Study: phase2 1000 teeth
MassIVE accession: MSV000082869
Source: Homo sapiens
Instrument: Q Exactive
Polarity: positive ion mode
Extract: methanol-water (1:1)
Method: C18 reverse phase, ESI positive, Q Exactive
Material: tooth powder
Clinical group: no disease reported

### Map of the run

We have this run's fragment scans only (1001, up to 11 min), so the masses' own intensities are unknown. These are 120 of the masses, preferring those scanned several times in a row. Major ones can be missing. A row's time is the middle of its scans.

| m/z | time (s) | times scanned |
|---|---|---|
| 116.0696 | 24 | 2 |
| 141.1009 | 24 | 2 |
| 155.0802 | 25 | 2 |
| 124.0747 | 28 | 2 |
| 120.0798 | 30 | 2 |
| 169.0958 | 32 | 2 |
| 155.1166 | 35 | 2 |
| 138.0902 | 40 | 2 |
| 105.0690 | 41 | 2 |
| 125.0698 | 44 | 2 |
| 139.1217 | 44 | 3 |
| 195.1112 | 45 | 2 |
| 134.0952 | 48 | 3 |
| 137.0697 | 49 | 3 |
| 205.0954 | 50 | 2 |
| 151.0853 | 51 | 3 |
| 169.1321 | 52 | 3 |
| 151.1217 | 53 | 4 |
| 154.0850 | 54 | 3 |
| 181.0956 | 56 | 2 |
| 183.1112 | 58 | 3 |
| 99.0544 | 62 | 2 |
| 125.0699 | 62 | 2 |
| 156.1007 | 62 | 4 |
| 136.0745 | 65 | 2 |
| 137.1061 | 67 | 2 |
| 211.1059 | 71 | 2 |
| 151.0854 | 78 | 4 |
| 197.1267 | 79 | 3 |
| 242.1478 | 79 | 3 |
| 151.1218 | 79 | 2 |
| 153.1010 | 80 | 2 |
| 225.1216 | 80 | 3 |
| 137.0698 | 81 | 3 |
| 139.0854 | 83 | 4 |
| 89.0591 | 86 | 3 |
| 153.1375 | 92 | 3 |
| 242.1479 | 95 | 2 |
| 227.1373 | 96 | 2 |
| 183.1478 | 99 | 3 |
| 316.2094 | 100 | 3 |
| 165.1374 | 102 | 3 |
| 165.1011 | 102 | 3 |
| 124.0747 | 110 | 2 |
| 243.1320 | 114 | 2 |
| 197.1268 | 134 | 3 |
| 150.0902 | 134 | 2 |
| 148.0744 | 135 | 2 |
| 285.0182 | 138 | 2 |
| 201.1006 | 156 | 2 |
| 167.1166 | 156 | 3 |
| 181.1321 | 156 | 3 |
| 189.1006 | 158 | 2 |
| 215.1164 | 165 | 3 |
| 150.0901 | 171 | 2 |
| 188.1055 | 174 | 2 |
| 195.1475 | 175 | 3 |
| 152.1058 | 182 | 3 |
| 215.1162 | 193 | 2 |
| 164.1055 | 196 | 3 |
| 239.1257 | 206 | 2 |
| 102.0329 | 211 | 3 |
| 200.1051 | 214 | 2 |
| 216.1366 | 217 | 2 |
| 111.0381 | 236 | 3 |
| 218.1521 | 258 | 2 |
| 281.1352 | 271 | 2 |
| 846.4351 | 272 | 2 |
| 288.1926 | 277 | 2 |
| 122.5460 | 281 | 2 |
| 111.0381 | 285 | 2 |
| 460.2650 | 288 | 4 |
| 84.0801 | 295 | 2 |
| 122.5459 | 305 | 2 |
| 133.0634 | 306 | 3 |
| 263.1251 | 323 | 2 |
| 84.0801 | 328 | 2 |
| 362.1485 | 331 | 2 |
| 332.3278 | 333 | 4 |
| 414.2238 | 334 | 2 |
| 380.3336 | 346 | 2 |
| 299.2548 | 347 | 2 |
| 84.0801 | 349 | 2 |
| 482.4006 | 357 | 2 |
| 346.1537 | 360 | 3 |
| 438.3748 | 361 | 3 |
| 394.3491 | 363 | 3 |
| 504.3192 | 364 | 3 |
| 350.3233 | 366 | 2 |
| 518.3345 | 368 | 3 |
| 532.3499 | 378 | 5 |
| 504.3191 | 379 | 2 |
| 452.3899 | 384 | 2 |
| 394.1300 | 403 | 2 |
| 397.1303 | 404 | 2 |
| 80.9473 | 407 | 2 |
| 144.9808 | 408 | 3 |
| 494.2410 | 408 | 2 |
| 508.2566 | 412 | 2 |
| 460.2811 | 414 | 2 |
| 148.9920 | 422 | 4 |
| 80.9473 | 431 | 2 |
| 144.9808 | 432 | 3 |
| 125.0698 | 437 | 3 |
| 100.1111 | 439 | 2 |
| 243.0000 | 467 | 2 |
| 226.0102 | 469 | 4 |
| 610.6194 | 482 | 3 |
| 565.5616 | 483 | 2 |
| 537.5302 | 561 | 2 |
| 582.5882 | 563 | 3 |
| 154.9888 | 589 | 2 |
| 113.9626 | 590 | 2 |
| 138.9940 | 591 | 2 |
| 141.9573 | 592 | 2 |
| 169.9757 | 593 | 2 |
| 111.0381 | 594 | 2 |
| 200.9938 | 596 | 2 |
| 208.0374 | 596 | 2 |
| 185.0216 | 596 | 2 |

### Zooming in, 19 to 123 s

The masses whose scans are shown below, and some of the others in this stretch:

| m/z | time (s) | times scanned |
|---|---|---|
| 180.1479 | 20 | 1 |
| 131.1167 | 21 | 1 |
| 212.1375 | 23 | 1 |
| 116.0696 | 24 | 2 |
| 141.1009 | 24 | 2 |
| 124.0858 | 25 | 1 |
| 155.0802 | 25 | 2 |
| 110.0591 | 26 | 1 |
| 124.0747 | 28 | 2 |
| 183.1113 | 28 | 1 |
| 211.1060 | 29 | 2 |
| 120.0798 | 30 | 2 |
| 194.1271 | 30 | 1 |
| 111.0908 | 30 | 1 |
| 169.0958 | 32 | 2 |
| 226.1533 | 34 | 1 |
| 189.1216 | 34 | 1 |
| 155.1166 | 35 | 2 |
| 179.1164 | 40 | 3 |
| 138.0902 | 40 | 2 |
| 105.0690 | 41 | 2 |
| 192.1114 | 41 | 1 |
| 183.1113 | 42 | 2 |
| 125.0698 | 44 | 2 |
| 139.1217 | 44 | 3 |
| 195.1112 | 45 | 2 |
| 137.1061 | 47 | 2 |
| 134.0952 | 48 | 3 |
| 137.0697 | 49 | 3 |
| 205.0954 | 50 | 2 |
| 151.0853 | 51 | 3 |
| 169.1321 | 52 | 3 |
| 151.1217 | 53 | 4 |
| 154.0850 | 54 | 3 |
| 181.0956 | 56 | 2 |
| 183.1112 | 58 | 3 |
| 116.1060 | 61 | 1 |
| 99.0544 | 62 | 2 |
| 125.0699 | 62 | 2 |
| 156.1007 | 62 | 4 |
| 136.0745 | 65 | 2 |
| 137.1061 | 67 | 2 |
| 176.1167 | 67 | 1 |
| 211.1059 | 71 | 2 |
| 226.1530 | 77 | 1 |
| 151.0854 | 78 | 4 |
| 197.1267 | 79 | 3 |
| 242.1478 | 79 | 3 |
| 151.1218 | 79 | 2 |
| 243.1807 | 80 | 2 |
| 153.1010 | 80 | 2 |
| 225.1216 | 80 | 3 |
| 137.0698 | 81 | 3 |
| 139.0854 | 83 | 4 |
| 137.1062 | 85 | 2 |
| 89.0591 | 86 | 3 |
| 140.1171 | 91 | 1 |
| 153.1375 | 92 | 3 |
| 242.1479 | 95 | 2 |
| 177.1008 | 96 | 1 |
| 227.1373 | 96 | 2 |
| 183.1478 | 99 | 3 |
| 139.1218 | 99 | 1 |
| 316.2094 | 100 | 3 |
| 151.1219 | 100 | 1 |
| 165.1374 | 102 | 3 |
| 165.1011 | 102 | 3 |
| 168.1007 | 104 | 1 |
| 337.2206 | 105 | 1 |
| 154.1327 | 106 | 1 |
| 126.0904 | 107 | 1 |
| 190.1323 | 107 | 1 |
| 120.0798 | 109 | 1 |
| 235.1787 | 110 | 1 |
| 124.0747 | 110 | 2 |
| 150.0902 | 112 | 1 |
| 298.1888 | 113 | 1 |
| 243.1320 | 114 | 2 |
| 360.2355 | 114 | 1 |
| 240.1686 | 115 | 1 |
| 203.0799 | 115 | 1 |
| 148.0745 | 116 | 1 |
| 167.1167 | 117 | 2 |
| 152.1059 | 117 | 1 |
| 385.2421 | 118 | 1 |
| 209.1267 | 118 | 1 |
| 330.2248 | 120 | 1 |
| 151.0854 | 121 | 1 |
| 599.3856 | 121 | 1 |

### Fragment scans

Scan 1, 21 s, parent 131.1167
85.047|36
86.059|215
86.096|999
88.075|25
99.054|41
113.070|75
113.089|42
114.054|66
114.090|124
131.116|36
Likely formula C6H14N2O ([M+H]+, ion C6H15N2O+). (p = 0.82).
Fragment ions: m/z 86.059 C4H8NO+ (loss of C2H7N) | m/z 86.096 C5H12N+ (loss of CH3NO) | m/z 114.090 C6H12NO+ (loss of NH3) | m/z 131.116 precursor
Structure candidates for C6H14N2O [M+H]+, most likely first: N-(5-aminopentyl)formamide, NCCCCCNC=O: 10% | isoleucinamide, CCC(C)C(N)C(N)=O: 4% | something else: 86%

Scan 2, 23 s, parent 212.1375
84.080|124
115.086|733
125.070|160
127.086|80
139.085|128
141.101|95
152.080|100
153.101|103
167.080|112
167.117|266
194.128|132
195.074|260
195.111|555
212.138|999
The ion is C10H18N3O2+. (p = 0.99).
Fragment ions: m/z 84.080 C5H10N+ (loss of C5H8N2O2) | m/z 115.086 C5H11N2O+ (loss of C5H7NO) | m/z 125.070 C6H9N2O+ (loss of C4H9NO) | m/z 127.086 C6H11N2O+ (loss of C4H7NO) | m/z 139.085 C7H11N2O+ (loss of C3H7NO) | m/z 141.101 C7H13N2O+ (loss of C3H5NO) | m/z 152.080 C7H10N3O+ (loss of C3H8O) | m/z 153.101 C8H13N2O+ (loss of C2H5NO) | m/z 167.080 C8H11N2O2+ (loss of C2H7N) | m/z 167.117 C9H15N2O+ (loss of CH3NO) | m/z 194.128 C10H16N3O+ (loss of H2O) | m/z 195.111 C10H15N2O2+ (loss of NH3) | m/z 212.138 precursor

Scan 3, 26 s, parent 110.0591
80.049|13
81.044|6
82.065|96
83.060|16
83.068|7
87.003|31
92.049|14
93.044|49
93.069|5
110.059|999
The ion is C6H8NO+. Possibly formed in the source. (p = 1.00).
Fragment ions: m/z 80.049 C5H6N+ (loss of CH2O) | m/z 82.065 C5H8N+ (loss of CO) | m/z 92.049 C6H6N+ (loss of H2O) | m/z 110.059 precursor

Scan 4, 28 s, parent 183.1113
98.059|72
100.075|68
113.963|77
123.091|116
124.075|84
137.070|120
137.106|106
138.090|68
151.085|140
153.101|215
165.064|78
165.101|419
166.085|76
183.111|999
Likely formula C9H14N2O2 ([M+H]+, ion C9H15N2O2+). (p = 0.82).
Fragment ions: m/z 98.059 C5H8NO+ (loss of C4H7NO) | m/z 100.075 C5H10NO+ (loss of C4H5NO) | m/z 123.091 C7H11N2+ (loss of C2H4O2) | m/z 124.075 C7H10NO+ (loss of C2H5NO) | m/z 137.070 C7H9N2O+ (loss of C2H6O) | m/z 137.106 C8H13N2+ (loss of CH2O2) | m/z 138.090 C8H12NO+ (loss of CH3NO) | m/z 151.085 C8H11N2O+ (loss of CH4O) | m/z 153.101 C8H13N2O+ (loss of CH2O) | m/z 165.101 C9H13N2O+ (loss of H2O) | m/z 166.085 C9H12NO2+ (loss of NH3) | m/z 183.111 precursor

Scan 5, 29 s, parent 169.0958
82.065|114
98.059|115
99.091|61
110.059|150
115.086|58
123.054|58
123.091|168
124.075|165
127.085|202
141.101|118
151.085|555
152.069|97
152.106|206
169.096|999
The ion is C8H13N2O2+. (p = 1.00).
Fragment ions: m/z 82.065 C5H8N+ (loss of C3H5NO2) | m/z 98.059 C5H8NO+ (loss of C3H5NO) | m/z 99.091 C5H11N2+ (loss of C3H2O2) | m/z 110.059 C6H8NO+ (loss of C2H5NO) | m/z 115.086 C5H11N2O+ (loss of C3H2O) | m/z 123.054 C6H7N2O+ (loss of C2H6O) | m/z 123.091 C7H11N2+ (loss of CH2O2) | m/z 124.075 C7H10NO+ (loss of CH3NO) | m/z 127.085 C6H11N2O+ (loss of C2H2O) | m/z 141.101 C7H13N2O+ (loss of CO) | m/z 151.085 C8H11N2O+ (loss of H2O) | m/z 152.069 C8H10NO2+ (loss of NH3) | m/z 169.096 precursor

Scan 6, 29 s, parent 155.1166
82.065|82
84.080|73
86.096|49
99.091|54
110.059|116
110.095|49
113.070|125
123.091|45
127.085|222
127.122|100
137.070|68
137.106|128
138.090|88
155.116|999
The ion is C8H15N2O+. (p = 0.99).
Fragment ions: m/z 82.065 C5H8N+ (loss of C3H7NO) | m/z 84.080 C5H10N+ (loss of C3H5NO) | m/z 86.096 C5H12N+ (loss of C3H3NO) | m/z 99.091 C5H11N2+ (loss of C3H4O) | m/z 110.059 C6H8NO+ (loss of C2H7N) | m/z 110.095 C7H12N+ (loss of CH3NO) | m/z 113.070 C5H9N2O+ (loss of C3H6) | m/z 123.091 C7H11N2+ (loss of CH4O) | m/z 127.085 C6H11N2O+ (loss of C2H4) | m/z 127.122 C7H15N2+ (loss of CO) | m/z 137.106 C8H13N2+ (loss of H2O) | m/z 138.090 C8H12NO+ (loss of NH3) | m/z 155.116 precursor

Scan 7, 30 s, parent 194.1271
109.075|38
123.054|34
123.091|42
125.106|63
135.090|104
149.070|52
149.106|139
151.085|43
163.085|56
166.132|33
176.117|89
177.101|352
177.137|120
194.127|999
The ion is C10H16N3O+. (p = 0.99).
Fragment ions: m/z 109.075 C6H9N2+ (loss of C4H7NO) | m/z 123.054 C6H7N2O+ (loss of C4H9N) | m/z 123.091 C7H11N2+ (loss of C3H5NO) | m/z 125.106 C7H13N2+ (loss of C3H3NO) | m/z 135.090 C8H11N2+ (loss of C2H5NO) | m/z 149.070 C8H9N2O+ (loss of C2H7N) | m/z 149.106 C9H13N2+ (loss of CH3NO) | m/z 151.085 C8H11N2O+ (loss of C2H5N) | m/z 163.085 C9H11N2O+ (loss of CH5N) | m/z 166.132 C9H16N3+ (loss of CO) | m/z 176.117 C10H14N3+ (loss of H2O) | m/z 177.101 C10H13N2O+ (loss of NH3) | m/z 194.127 precursor

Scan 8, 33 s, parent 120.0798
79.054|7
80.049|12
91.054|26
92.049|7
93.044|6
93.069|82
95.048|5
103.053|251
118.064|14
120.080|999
The ion is C8H10N+. (p = 1.00).
Fragment ions: m/z 80.049 C5H6N+ (loss of C3H4) | m/z 91.054 C7H7+ (loss of CH3N) | m/z 93.069 C7H9+ (loss of HCN) | m/z 103.053 C8H7+ (loss of NH3) | m/z 120.080 precursor

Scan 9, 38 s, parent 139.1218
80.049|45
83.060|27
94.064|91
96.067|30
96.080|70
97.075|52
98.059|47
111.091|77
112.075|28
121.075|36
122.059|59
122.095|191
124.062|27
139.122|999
Likely formula C8H14N2 ([M+H]+, ion C8H15N2+). (p = 0.91).
Fragment ions: m/z 80.049 C5H6N+ (loss of C3H9N) | m/z 83.060 C4H7N2+ (loss of C4H8) | m/z 94.064 C6H8N+ (loss of C2H7N) | m/z 96.080 C6H10N+ (loss of C2H5N) | m/z 97.075 C5H9N2+ (loss of C3H6) | m/z 111.091 C6H11N2+ (loss of C2H4) | m/z 122.095 C8H12N+ (loss of NH3) | m/z 139.122 precursor

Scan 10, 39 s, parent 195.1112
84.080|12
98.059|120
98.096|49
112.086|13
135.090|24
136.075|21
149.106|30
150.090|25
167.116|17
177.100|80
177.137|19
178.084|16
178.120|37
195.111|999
The ion is C10H15N2O2+. (p = 0.99).
Fragment ions: m/z 84.080 C5H10N+ (loss of C5H5NO2) | m/z 98.059 C5H8NO+ (loss of C5H7NO) | m/z 98.096 C6H12N+ (loss of C4H3NO2) | m/z 135.090 C8H11N2+ (loss of C2H4O2) | m/z 136.075 C8H10NO+ (loss of C2H5NO) | m/z 149.106 C9H13N2+ (loss of CH2O2) | m/z 150.090 C9H12NO+ (loss of CH3NO) | m/z 167.116 C9H15N2O+ (loss of CO) | m/z 177.100 C10H13N2O+ (loss of H2O) | m/z 178.084 C10H12NO2+ (loss of NH3) | m/z 195.111 precursor

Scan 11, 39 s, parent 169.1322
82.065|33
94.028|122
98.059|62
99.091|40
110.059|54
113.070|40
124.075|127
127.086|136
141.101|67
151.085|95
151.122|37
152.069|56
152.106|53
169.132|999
Likely formula C9H16N2O ([M+H]+, ion C9H17N2O+). (p = 0.84).
Fragment ions: m/z 82.065 C5H8N+ (loss of C4H9NO) | m/z 98.059 C5H8NO+ (loss of C4H9N) | m/z 99.091 C5H11N2+ (loss of C4H6O) | m/z 110.059 C6H8NO+ (loss of C3H9N) | m/z 113.070 C5H9N2O+ (loss of C4H8) | m/z 124.075 C7H10NO+ (loss of C2H7N) | m/z 127.086 C6H11N2O+ (loss of C3H6) | m/z 141.101 C7H13N2O+ (loss of C2H4) | m/z 151.122 C9H15N2+ (loss of H2O) | m/z 152.106 C9H14NO+ (loss of NH3) | m/z 169.132 precursor

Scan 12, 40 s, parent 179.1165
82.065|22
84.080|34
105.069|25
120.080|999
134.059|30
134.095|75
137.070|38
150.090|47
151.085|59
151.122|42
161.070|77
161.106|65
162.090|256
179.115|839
The ion is C10H15N2O+. (p = 1.00).
Fragment ions: m/z 120.080 C8H10N+ (loss of C2H5NO) | m/z 134.095 C9H12N+ (loss of CH3NO) | m/z 150.090 C9H12NO+ (loss of CH3N) | m/z 151.085 C8H11N2O+ (loss of C2H4) | m/z 151.122 C9H15N2+ (loss of CO) | m/z 161.106 C10H13N2+ (loss of H2O) | m/z 162.090 C10H12NO+ (loss of NH3) | m/z 179.115 precursor

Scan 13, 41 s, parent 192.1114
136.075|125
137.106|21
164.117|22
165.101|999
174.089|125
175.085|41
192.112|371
The ion is C10H14N3O+. (p = 0.98).
Fragment ions: m/z 136.075 C8H10NO+ (loss of C2H4N2) | m/z 165.101 C9H13N2O+ (loss of HCN) | m/z 175.085 C10H11N2O+ (loss of NH3) | m/z 192.112 precursor

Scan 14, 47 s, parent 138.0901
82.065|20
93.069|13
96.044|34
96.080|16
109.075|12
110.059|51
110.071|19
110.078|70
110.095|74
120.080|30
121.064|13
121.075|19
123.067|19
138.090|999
Likely formula C8H11NO ([M+H]+, ion C8H12NO+). This scan alone may not settle the call. (p = 0.88).
Fragment ions: m/z 82.065 C5H8N+ (loss of C3H4O) | m/z 93.069 C7H9+ (loss of CH3NO) | m/z 96.044 C5H6NO+ (loss of C3H6) | m/z 96.080 C6H10N+ (loss of C2H2O) | m/z 110.059 C6H8NO+ (loss of C2H4) | m/z 110.095 C7H12N+ (loss of CO) | m/z 120.080 C8H10N+ (loss of H2O) | m/z 121.064 C8H9O+ (loss of NH3) | m/z 123.067 C7H9NO+• | m/z 138.090 precursor
Structure candidates for C8H11NO [M+H]+, most likely first: o-phenetidine, CCOc1ccccc1N: 14% | 2-cyclobutyl-4-methyl-1,3-oxazole, Cc1coc(C2CCC2)n1: 4% | 4-ethoxycyclohexa-2,4-dien-1-imine, CCOC1=CCC(=N)C=C1: 4% | something else: 78%

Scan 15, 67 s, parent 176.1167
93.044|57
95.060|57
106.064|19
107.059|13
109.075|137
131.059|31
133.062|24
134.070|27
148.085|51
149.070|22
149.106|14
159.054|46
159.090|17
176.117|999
The ion is C10H14N3+. (p = 0.98).
Fragment ions: m/z 93.044 C5H5N2+ (loss of C5H9N) | m/z 95.060 C5H7N2+ (loss of C5H7N) | m/z 106.064 C7H8N+ (loss of C3H6N2) | m/z 107.059 C6H7N2+ (loss of C4H7N) | m/z 109.075 C6H9N2+ (loss of C4H5N) | m/z 131.059 C8H7N2+ (loss of C2H7N) | m/z 133.062 C7H7N3+• | m/z 134.070 C7H8N3+ (loss of C3H6) | m/z 148.085 C8H10N3+ (loss of C2H4) | m/z 149.106 C9H13N2+ (loss of HCN) | m/z 159.090 C10H11N2+ (loss of NH3) | m/z 176.117 precursor

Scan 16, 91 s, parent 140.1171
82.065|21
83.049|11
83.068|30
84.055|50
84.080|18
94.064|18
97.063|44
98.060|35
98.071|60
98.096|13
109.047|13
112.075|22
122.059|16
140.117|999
Likely formula C7H13N3 ([M+H]+, ion C7H14N3+). (p = 0.96).
Fragment ions: m/z 82.065 C5H8N+ (loss of C2H6N2) | m/z 84.055 C3H6N3+ (loss of C4H8) | m/z 84.080 C5H10N+ (loss of C2H4N2) | m/z 94.064 C6H8N+ (loss of CH6N2) | m/z 98.071 C4H8N3+ (loss of C3H6) | m/z 98.096 C6H12N+ (loss of CH2N2) | m/z 140.117 precursor

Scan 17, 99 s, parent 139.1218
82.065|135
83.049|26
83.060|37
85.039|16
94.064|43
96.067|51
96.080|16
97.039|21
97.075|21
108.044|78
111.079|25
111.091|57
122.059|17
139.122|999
Likely formula C8H14N2 ([M+H]+, ion C8H15N2+). (p = 0.82).
Fragment ions: m/z 82.065 C5H8N+ (loss of C3H7N) | m/z 83.060 C4H7N2+ (loss of C4H8) | m/z 94.064 C6H8N+ (loss of C2H7N) | m/z 96.080 C6H10N+ (loss of C2H5N) | m/z 97.075 C5H9N2+ (loss of C3H6) | m/z 111.091 C6H11N2+ (loss of C2H4) | m/z 139.122 precursor

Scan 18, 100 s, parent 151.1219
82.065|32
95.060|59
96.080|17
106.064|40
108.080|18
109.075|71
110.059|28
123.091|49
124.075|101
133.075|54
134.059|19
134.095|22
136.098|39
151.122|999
Likely formula C9H14N2 ([M+H]+, ion C9H15N2+). (p = 0.81).
Fragment ions: m/z 82.065 C5H8N+ (loss of C4H7N) | m/z 95.060 C5H7N2+ (loss of C4H8) | m/z 96.080 C6H10N+ (loss of C3H5N) | m/z 106.064 C7H8N+ (loss of C2H7N) | m/z 108.080 C7H10N+ (loss of C2H5N) | m/z 109.075 C6H9N2+ (loss of C3H6) | m/z 123.091 C7H11N2+ (loss of C2H4) | m/z 134.095 C9H12N+ (loss of NH3) | m/z 136.098 C8H12N2+• | m/z 151.122 precursor

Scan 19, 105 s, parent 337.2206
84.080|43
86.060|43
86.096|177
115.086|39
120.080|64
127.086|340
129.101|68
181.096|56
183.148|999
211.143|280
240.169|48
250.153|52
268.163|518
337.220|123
Best formula C17H28N4O3 as [M+H]+; not identified further.
Fragment ions: m/z 84.080 C5H10N+ | m/z 86.060 C4H8NO+ | m/z 86.096 C5H12N+ | m/z 120.080 C8H10N+ | m/z 127.086 C6H11N2O+ | m/z 129.101 C6H13N2O+ | m/z 181.096 C9H13N2O2+ (loss of C8H16N2O) | m/z 183.148 C10H19N2O+ (loss of C7H10N2O2) | m/z 211.143 C11H19N2O2+ (loss of C6H10N2O) | m/z 240.169 C12H22N3O2+ (loss of C5H7NO) | m/z 250.153 C13H20N3O2+ (loss of C4H9NO) | m/z 268.163 C13H22N3O3+ (loss of C4H7N) | m/z 337.220 precursor

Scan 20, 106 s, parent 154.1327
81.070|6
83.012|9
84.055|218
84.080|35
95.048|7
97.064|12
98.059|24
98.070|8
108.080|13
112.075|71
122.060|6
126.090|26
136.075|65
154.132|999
Likely formula C8H15N3 ([M+H]+, ion C8H16N3+). (p = 0.95).
Fragment ions: m/z 84.055 C3H6N3+ (loss of C5H10) | m/z 84.080 C5H10N+ (loss of C3H6N2) | m/z 108.080 C7H10N+ (loss of CH6N2) | m/z 154.132 precursor

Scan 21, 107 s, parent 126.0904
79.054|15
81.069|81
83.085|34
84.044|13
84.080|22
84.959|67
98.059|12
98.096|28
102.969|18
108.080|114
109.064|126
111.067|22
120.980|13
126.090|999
The ion is C7H12NO+. (p = 0.99).
Fragment ions: m/z 79.054 C6H7+ (loss of CH5NO) | m/z 81.069 C6H9+ (loss of CH3NO) | m/z 83.085 C6H11+ (loss of HNCO) | m/z 84.044 C4H6NO+ (loss of C3H6) | m/z 84.080 C5H10N+ (loss of C2H2O) | m/z 98.059 C5H8NO+ (loss of C2H4) | m/z 98.096 C6H12N+ (loss of CO) | m/z 108.080 C7H10N+ (loss of H2O) | m/z 109.064 C7H9O+ (loss of NH3) | m/z 126.090 precursor

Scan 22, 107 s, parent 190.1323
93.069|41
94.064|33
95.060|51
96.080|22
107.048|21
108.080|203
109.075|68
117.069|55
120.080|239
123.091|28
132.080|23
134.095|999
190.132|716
The ion is C11H16N3+. (p = 0.94).
Fragment ions: m/z 93.069 C7H9+ (loss of C4H7N3) | m/z 95.060 C5H7N2+ (loss of C6H9N) | m/z 108.080 C7H10N+ (loss of C4H6N2) | m/z 109.075 C6H9N2+ (loss of C5H7N) | m/z 117.069 C9H9+ (loss of C2H7N3) | m/z 120.080 C8H10N+ (loss of C3H6N2) | m/z 134.095 C9H12N+ (loss of C2H4N2) | m/z 190.132 precursor

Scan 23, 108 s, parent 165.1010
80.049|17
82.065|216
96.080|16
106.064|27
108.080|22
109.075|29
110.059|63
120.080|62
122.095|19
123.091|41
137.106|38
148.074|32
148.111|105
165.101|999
The ion is C9H13N2O+. (p = 0.93).
Fragment ions: m/z 80.049 C5H6N+ (loss of C4H7NO) | m/z 82.065 C5H8N+ (loss of C4H5NO) | m/z 96.080 C6H10N+ (loss of C3H3NO) | m/z 106.064 C7H8N+ (loss of C2H5NO) | m/z 108.080 C7H10N+ (loss of C2H3NO) | m/z 109.075 C6H9N2+ (loss of C3H4O) | m/z 110.059 C6H8NO+ (loss of C3H5N) | m/z 120.080 C8H10N+ (loss of CH3NO) | m/z 122.095 C8H12N+ (loss of HNCO) | m/z 123.091 C7H11N2+ (loss of C2H2O) | m/z 137.106 C8H13N2+ (loss of CO) | m/z 148.074 C9H10NO+ (loss of NH3) | m/z 165.101 precursor

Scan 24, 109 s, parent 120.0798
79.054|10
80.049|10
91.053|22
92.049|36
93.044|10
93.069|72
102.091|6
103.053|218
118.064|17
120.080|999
The ion is C8H10N+. (p = 1.00).
Fragment ions: m/z 79.054 C6H7+ (loss of C2H3N) | m/z 80.049 C5H6N+ (loss of C3H4) | m/z 91.053 C7H7+ (loss of CH3N) | m/z 92.049 C6H6N+ (loss of C2H4) | m/z 93.069 C7H9+ (loss of HCN) | m/z 103.053 C8H7+ (loss of NH3) | m/z 120.080 precursor

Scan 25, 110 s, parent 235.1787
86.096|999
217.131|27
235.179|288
Likely formula C14H22N2O ([M+H]+, ion C14H23N2O+). (p = 0.99).
Fragment ions: m/z 86.096 C5H12N+ (loss of C9H11NO) | m/z 235.179 precursor

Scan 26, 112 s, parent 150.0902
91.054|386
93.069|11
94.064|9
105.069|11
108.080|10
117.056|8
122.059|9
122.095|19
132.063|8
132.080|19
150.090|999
The ion is C9H12NO+. (p = 1.00).
Fragment ions: m/z 91.054 C7H7+ (loss of C2H5NO) | m/z 122.095 C8H12N+ (loss of CO) | m/z 132.080 C9H10N+ (loss of H2O) | m/z 150.090 precursor

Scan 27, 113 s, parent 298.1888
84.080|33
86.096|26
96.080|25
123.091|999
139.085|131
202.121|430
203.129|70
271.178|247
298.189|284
Tentative composition C18H24N3O+. (p = 0.85).
Fragment ions: m/z 123.091 C7H11N2+ (loss of C11H13NO) | m/z 139.085 C7H11N2O+ (loss of C11H13N) | m/z 202.121 C13H16NO+ (loss of C5H8N2) | m/z 271.178 C17H23N2O+ (loss of HCN) | m/z 298.189 precursor

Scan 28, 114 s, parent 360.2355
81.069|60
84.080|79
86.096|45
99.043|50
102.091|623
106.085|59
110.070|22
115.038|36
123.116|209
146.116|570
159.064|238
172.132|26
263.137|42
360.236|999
Likely formula C18H33NO6 ([M+H]+, ion C18H34NO6+). (p = 0.96). Likely class: Fatty Acyls.
Fragment ions: m/z 81.069 C6H9+ | m/z 84.080 C5H10N+ | m/z 86.096 C5H12N+ | m/z 99.043 C5H7O2+ | m/z 102.091 C5H12NO+ | m/z 106.085 C4H12NO2+ | m/z 115.038 C5H7O3+ | m/z 123.116 C9H15+ | m/z 146.116 C7H16NO2+ | m/z 159.064 C7H11O4+ | m/z 172.132 C9H18NO2+ (loss of C9H16O4) | m/z 360.236 precursor
Structure candidates for C18H33NO6 [M+H]+, most likely first: COC(=O)CCC(=O)OCCOCCN1C(C)(C)CC(O)CC1(C)C (in silico): 13% | COC(=O)CCC(=O)OC1CC(C)(C)N(OCC(C)(C)O)C(C)(C)C1: 7% | something else: 80%

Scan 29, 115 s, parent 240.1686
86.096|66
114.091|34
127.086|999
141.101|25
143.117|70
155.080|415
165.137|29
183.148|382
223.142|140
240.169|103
The ion is C12H22N3O2+. (p = 0.96).
Fragment ions: m/z 86.096 C5H12N+ (loss of C7H10N2O2) | m/z 127.086 C6H11N2O+ (loss of C6H11NO) | m/z 143.117 C7H15N2O+ (loss of C5H7NO) | m/z 155.080 C7H11N2O2+ (loss of C5H11N) | m/z 183.148 C10H19N2O+ (loss of C2H3NO) | m/z 223.142 C12H19N2O2+ (loss of NH3) | m/z 240.169 precursor

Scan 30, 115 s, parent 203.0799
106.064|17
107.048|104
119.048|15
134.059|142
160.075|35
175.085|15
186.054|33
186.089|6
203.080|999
Likely formula C11H10N2O2 ([M+H]+, ion C11H11N2O2+). (p = 0.94).
Fragment ions: m/z 106.064 C7H8N+ (loss of C4H3NO2) | m/z 107.048 C7H7O+ (loss of C4H4N2O) | m/z 119.048 C8H7O+ (loss of C3H4N2O) | m/z 134.059 C8H8NO+ (loss of C3H3NO) | m/z 160.075 C10H10NO+ (loss of HNCO) | m/z 175.085 C10H11N2O+ (loss of CO) | m/z 186.054 C11H8NO2+ (loss of NH3) | m/z 203.080 precursor
Structure candidates for C11H10N2O2 [M+H]+, most likely first: 4-[(4-hydroxyphenyl)methylidene]-2-methyl-1H-imidazol-5-one, CC1=NC(=Cc2ccc(O)cc2)C(=O)N1: 49% | 4-[(4-hydroxyphenyl)methylidene]-3-methyl-1H-pyrazol-5-one, CC1=NNC(=O)C1=Cc1ccc(O)cc1: 4% | something else: 47%

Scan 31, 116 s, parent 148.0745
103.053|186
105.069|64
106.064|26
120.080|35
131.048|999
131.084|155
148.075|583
The ion is C9H10NO+. (p = 1.00). Likely class: Cinnamic acids and derivatives.
Fragment ions: m/z 103.053 C8H7+ (loss of CH3NO) | m/z 105.069 C8H9+ (loss of HNCO) | m/z 131.048 C9H7O+ (loss of NH3) | m/z 148.075 precursor

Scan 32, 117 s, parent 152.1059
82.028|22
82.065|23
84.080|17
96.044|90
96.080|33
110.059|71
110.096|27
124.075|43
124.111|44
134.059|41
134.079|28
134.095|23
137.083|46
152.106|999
The ion is C9H14NO+. (p = 0.99).
Fragment ions: m/z 82.028 C4H4NO+ (loss of C5H10) | m/z 82.065 C5H8N+ (loss of C4H6O) | m/z 84.080 C5H10N+ (loss of C4H4O) | m/z 96.044 C5H6NO+ (loss of C4H8) | m/z 96.080 C6H10N+ (loss of C3H4O) | m/z 110.059 C6H8NO+ (loss of C3H6) | m/z 110.096 C7H12N+ (loss of C2H2O) | m/z 124.075 C7H10NO+ (loss of C2H4) | m/z 124.111 C8H14N+ (loss of CO) | m/z 134.095 C9H12N+ (loss of H2O) | m/z 137.083 C8H11NO+• | m/z 152.106 precursor

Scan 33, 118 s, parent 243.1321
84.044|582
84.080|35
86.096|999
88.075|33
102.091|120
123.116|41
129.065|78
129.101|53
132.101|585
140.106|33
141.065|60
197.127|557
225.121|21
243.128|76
Likely formula C11H18N2O4 ([M+H]+, ion C11H19N2O4+). (p = 0.81). Likely class: Carboxylic acids and derivatives.
Fragment ions: m/z 84.044 C4H6NO+ (loss of C7H13NO3) | m/z 86.096 C5H12N+ (loss of C6H7NO4) | m/z 102.091 C5H12NO+ (loss of C6H7NO3) | m/z 123.116 C9H15+ (loss of C2H4N2O4) | m/z 129.065 C5H9N2O2+ (loss of C6H10O2) | m/z 129.101 C6H13N2O+ (loss of C5H6O3) | m/z 132.101 C6H14NO2+ (loss of C5H5NO2) | m/z 141.065 C6H9N2O2+ (loss of C5H10O2) | m/z 197.127 C10H17N2O2+ (loss of CH2O2)
Structure candidates for C11H18N2O4 [M+H]+, most likely first: 3-(5-butan-2-yl-3,6-dioxopiperazin-2-yl)propanoic acid, CCC(C)C1NC(=O)C(CCC(=O)O)NC1=O: 7% | PyroglutamylIsoleucine, CCC(C)C(NC(=O)C1CCC(=O)N1)C(=O)O: 6% | Pyroglutamylleucine, CC(C)CC(NC(=O)C1CCC(=O)N1)C(=O)O: 5% | something else: 82%

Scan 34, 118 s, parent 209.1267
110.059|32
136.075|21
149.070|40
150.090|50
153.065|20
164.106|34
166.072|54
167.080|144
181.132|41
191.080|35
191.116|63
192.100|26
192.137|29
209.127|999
The ion is C11H17N2O2+. (p = 0.91).
Fragment ions: m/z 110.059 C6H8NO+ (loss of C5H9NO) | m/z 136.075 C8H10NO+ (loss of C3H7NO) | m/z 149.070 C8H9N2O+ (loss of C3H8O) | m/z 150.090 C9H12NO+ (loss of C2H5NO) | m/z 153.065 C7H9N2O2+ (loss of C4H8) | m/z 164.106 C10H14NO+ (loss of CH3NO) | m/z 166.072 C8H10N2O2+• | m/z 167.080 C8H11N2O2+ (loss of C3H6) | m/z 181.132 C10H17N2O+ (loss of CO) | m/z 191.116 C11H15N2O+ (loss of H2O) | m/z 192.100 C11H14NO2+ (loss of NH3) | m/z 209.127 precursor

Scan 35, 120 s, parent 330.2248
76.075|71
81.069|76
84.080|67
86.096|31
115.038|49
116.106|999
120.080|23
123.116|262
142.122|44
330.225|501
Likely formula C17H31NO5 ([M+H]+, ion C17H32NO5+). (p = 0.97).
Fragment ions: m/z 76.075 C3H10NO+ | m/z 81.069 C6H9+ | m/z 84.080 C5H10N+ | m/z 115.038 C5H7O3+ | m/z 116.106 C6H14NO+ | m/z 123.116 C9H15+ | m/z 142.122 C8H16NO+ (loss of C9H16O4) | m/z 330.225 precursor
Structure candidates for C17H31NO5 [M+H]+, most likely first: COCCN1C(C)(C)CC(OC(=O)CCCC(=O)O)CC1(C)C (in silico): 9% | COCCN1C(C)(C)CC(OC(=O)CCC(=O)OC)CC1(C)C (in silico): 6% | something else: 85%

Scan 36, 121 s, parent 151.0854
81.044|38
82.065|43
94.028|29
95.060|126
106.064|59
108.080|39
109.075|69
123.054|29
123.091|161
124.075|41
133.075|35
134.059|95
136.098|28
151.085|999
The ion is C8H11N2O+. (p = 0.99).
Fragment ions: m/z 81.044 C4H5N2+ (loss of C4H6O) | m/z 82.065 C5H8N+ (loss of C3H3NO) | m/z 94.028 C5H4NO+ (loss of C3H7N) | m/z 95.060 C5H7N2+ (loss of C3H4O) | m/z 106.064 C7H8N+ (loss of CH3NO) | m/z 108.080 C7H10N+ (loss of HNCO) | m/z 109.075 C6H9N2+ (loss of C2H2O) | m/z 123.054 C6H7N2O+ (loss of C2H4) | m/z 123.091 C7H11N2+ (loss of CO) | m/z 124.075 C7H10NO+ (loss of HCN) | m/z 133.075 C8H9N2+ (loss of H2O) | m/z 134.059 C8H8NO+ (loss of NH3) | m/z 151.085 precursor

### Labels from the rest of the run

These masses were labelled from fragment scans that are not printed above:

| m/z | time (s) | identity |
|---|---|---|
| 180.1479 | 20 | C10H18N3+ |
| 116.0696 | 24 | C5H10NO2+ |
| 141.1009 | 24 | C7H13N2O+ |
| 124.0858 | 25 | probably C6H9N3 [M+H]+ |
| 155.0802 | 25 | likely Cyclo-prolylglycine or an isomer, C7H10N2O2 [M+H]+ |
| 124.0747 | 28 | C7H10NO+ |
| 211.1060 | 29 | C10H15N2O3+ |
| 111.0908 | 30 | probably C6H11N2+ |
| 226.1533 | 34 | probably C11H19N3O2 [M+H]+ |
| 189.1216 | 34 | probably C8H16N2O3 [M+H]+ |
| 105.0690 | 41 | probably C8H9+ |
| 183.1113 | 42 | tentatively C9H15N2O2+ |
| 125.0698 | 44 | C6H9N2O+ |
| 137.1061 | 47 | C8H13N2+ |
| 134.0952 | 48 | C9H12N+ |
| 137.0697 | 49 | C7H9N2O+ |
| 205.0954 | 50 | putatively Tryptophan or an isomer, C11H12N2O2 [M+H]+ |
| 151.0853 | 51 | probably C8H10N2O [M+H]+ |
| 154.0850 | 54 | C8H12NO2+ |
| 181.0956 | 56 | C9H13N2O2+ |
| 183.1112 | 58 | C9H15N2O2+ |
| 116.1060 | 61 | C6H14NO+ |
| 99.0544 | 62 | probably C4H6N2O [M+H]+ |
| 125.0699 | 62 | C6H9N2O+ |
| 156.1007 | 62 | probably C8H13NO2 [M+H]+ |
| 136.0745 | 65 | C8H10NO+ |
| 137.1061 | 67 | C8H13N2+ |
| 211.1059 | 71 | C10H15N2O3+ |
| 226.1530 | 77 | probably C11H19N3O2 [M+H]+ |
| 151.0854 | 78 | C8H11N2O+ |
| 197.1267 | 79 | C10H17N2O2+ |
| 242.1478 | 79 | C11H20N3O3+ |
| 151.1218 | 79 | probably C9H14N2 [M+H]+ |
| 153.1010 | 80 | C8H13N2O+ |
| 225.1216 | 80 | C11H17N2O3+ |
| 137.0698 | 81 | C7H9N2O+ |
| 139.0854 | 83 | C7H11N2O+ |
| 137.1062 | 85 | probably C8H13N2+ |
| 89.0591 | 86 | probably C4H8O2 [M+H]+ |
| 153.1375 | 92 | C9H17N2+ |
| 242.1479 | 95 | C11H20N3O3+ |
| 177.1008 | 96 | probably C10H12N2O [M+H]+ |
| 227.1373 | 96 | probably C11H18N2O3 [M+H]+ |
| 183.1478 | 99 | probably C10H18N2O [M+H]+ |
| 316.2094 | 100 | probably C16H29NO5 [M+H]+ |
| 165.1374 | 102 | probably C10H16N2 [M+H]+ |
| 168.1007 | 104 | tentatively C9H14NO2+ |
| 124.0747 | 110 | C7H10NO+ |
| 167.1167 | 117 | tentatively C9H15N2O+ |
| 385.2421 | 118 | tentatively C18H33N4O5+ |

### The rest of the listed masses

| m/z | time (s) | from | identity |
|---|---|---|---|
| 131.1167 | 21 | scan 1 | probably C6H14N2O [M+H]+ |
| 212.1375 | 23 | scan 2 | C10H18N3O2+ |
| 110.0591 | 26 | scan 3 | C6H8NO+ |
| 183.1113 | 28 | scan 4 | probably C9H14N2O2 [M+H]+ |
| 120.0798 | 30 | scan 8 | C8H10N+ |
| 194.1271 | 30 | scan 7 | C10H16N3O+ |
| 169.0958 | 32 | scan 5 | C8H13N2O2+ |
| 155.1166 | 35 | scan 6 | C8H15N2O+ |
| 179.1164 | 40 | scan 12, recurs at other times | C10H15N2O+ (perhaps background, or a peak's tail) |
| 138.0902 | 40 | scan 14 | probably C8H11NO [M+H]+ |
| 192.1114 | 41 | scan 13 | C10H14N3O+ |
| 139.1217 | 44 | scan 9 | probably C8H14N2 [M+H]+ |
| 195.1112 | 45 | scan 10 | C10H15N2O2+ |
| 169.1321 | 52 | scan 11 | probably C9H16N2O [M+H]+ |
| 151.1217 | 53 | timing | probably [M+H-H2O]+ of the molecule that gives 169.1321 (C9H16N2O) |
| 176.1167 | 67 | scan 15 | C10H14N3+ |
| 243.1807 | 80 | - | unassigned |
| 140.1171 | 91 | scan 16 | probably C7H13N3 [M+H]+ |
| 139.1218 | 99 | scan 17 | probably C8H14N2 [M+H]+ |
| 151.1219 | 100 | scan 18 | probably C9H14N2 [M+H]+ |
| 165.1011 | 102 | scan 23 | C9H13N2O+ |
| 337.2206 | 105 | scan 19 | probably C17H28N4O3 [M+H]+ |
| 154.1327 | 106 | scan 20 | probably C8H15N3 [M+H]+ |
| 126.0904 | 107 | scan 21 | C7H12NO+ |
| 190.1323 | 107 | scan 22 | C11H16N3+ |
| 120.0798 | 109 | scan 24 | C8H10N+ |
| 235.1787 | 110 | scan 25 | probably C14H22N2O [M+H]+ |
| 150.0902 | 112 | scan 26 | C9H12NO+ |
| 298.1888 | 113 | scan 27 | tentatively C18H24N3O+ |
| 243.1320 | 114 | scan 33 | probably C11H18N2O4 [M+H]+ |
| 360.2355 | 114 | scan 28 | probably C18H33NO6 [M+H]+ |
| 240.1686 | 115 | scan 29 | C12H22N3O2+ |
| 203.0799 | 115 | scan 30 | probably C11H10N2O2 [M+H]+ |
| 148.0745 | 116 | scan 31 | C9H10NO+ |
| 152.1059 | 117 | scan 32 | C9H14NO+ |
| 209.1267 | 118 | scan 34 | C11H17N2O2+ |
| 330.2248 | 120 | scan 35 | probably C17H31NO5 [M+H]+ |
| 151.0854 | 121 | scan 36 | C8H11N2O+ |
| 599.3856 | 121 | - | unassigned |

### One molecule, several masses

- At 52 s, 2 masses probably come from one molecule, C9H16N2O: 169.1321 [M+H]+ and 151.1217 [M+H-H2O]+.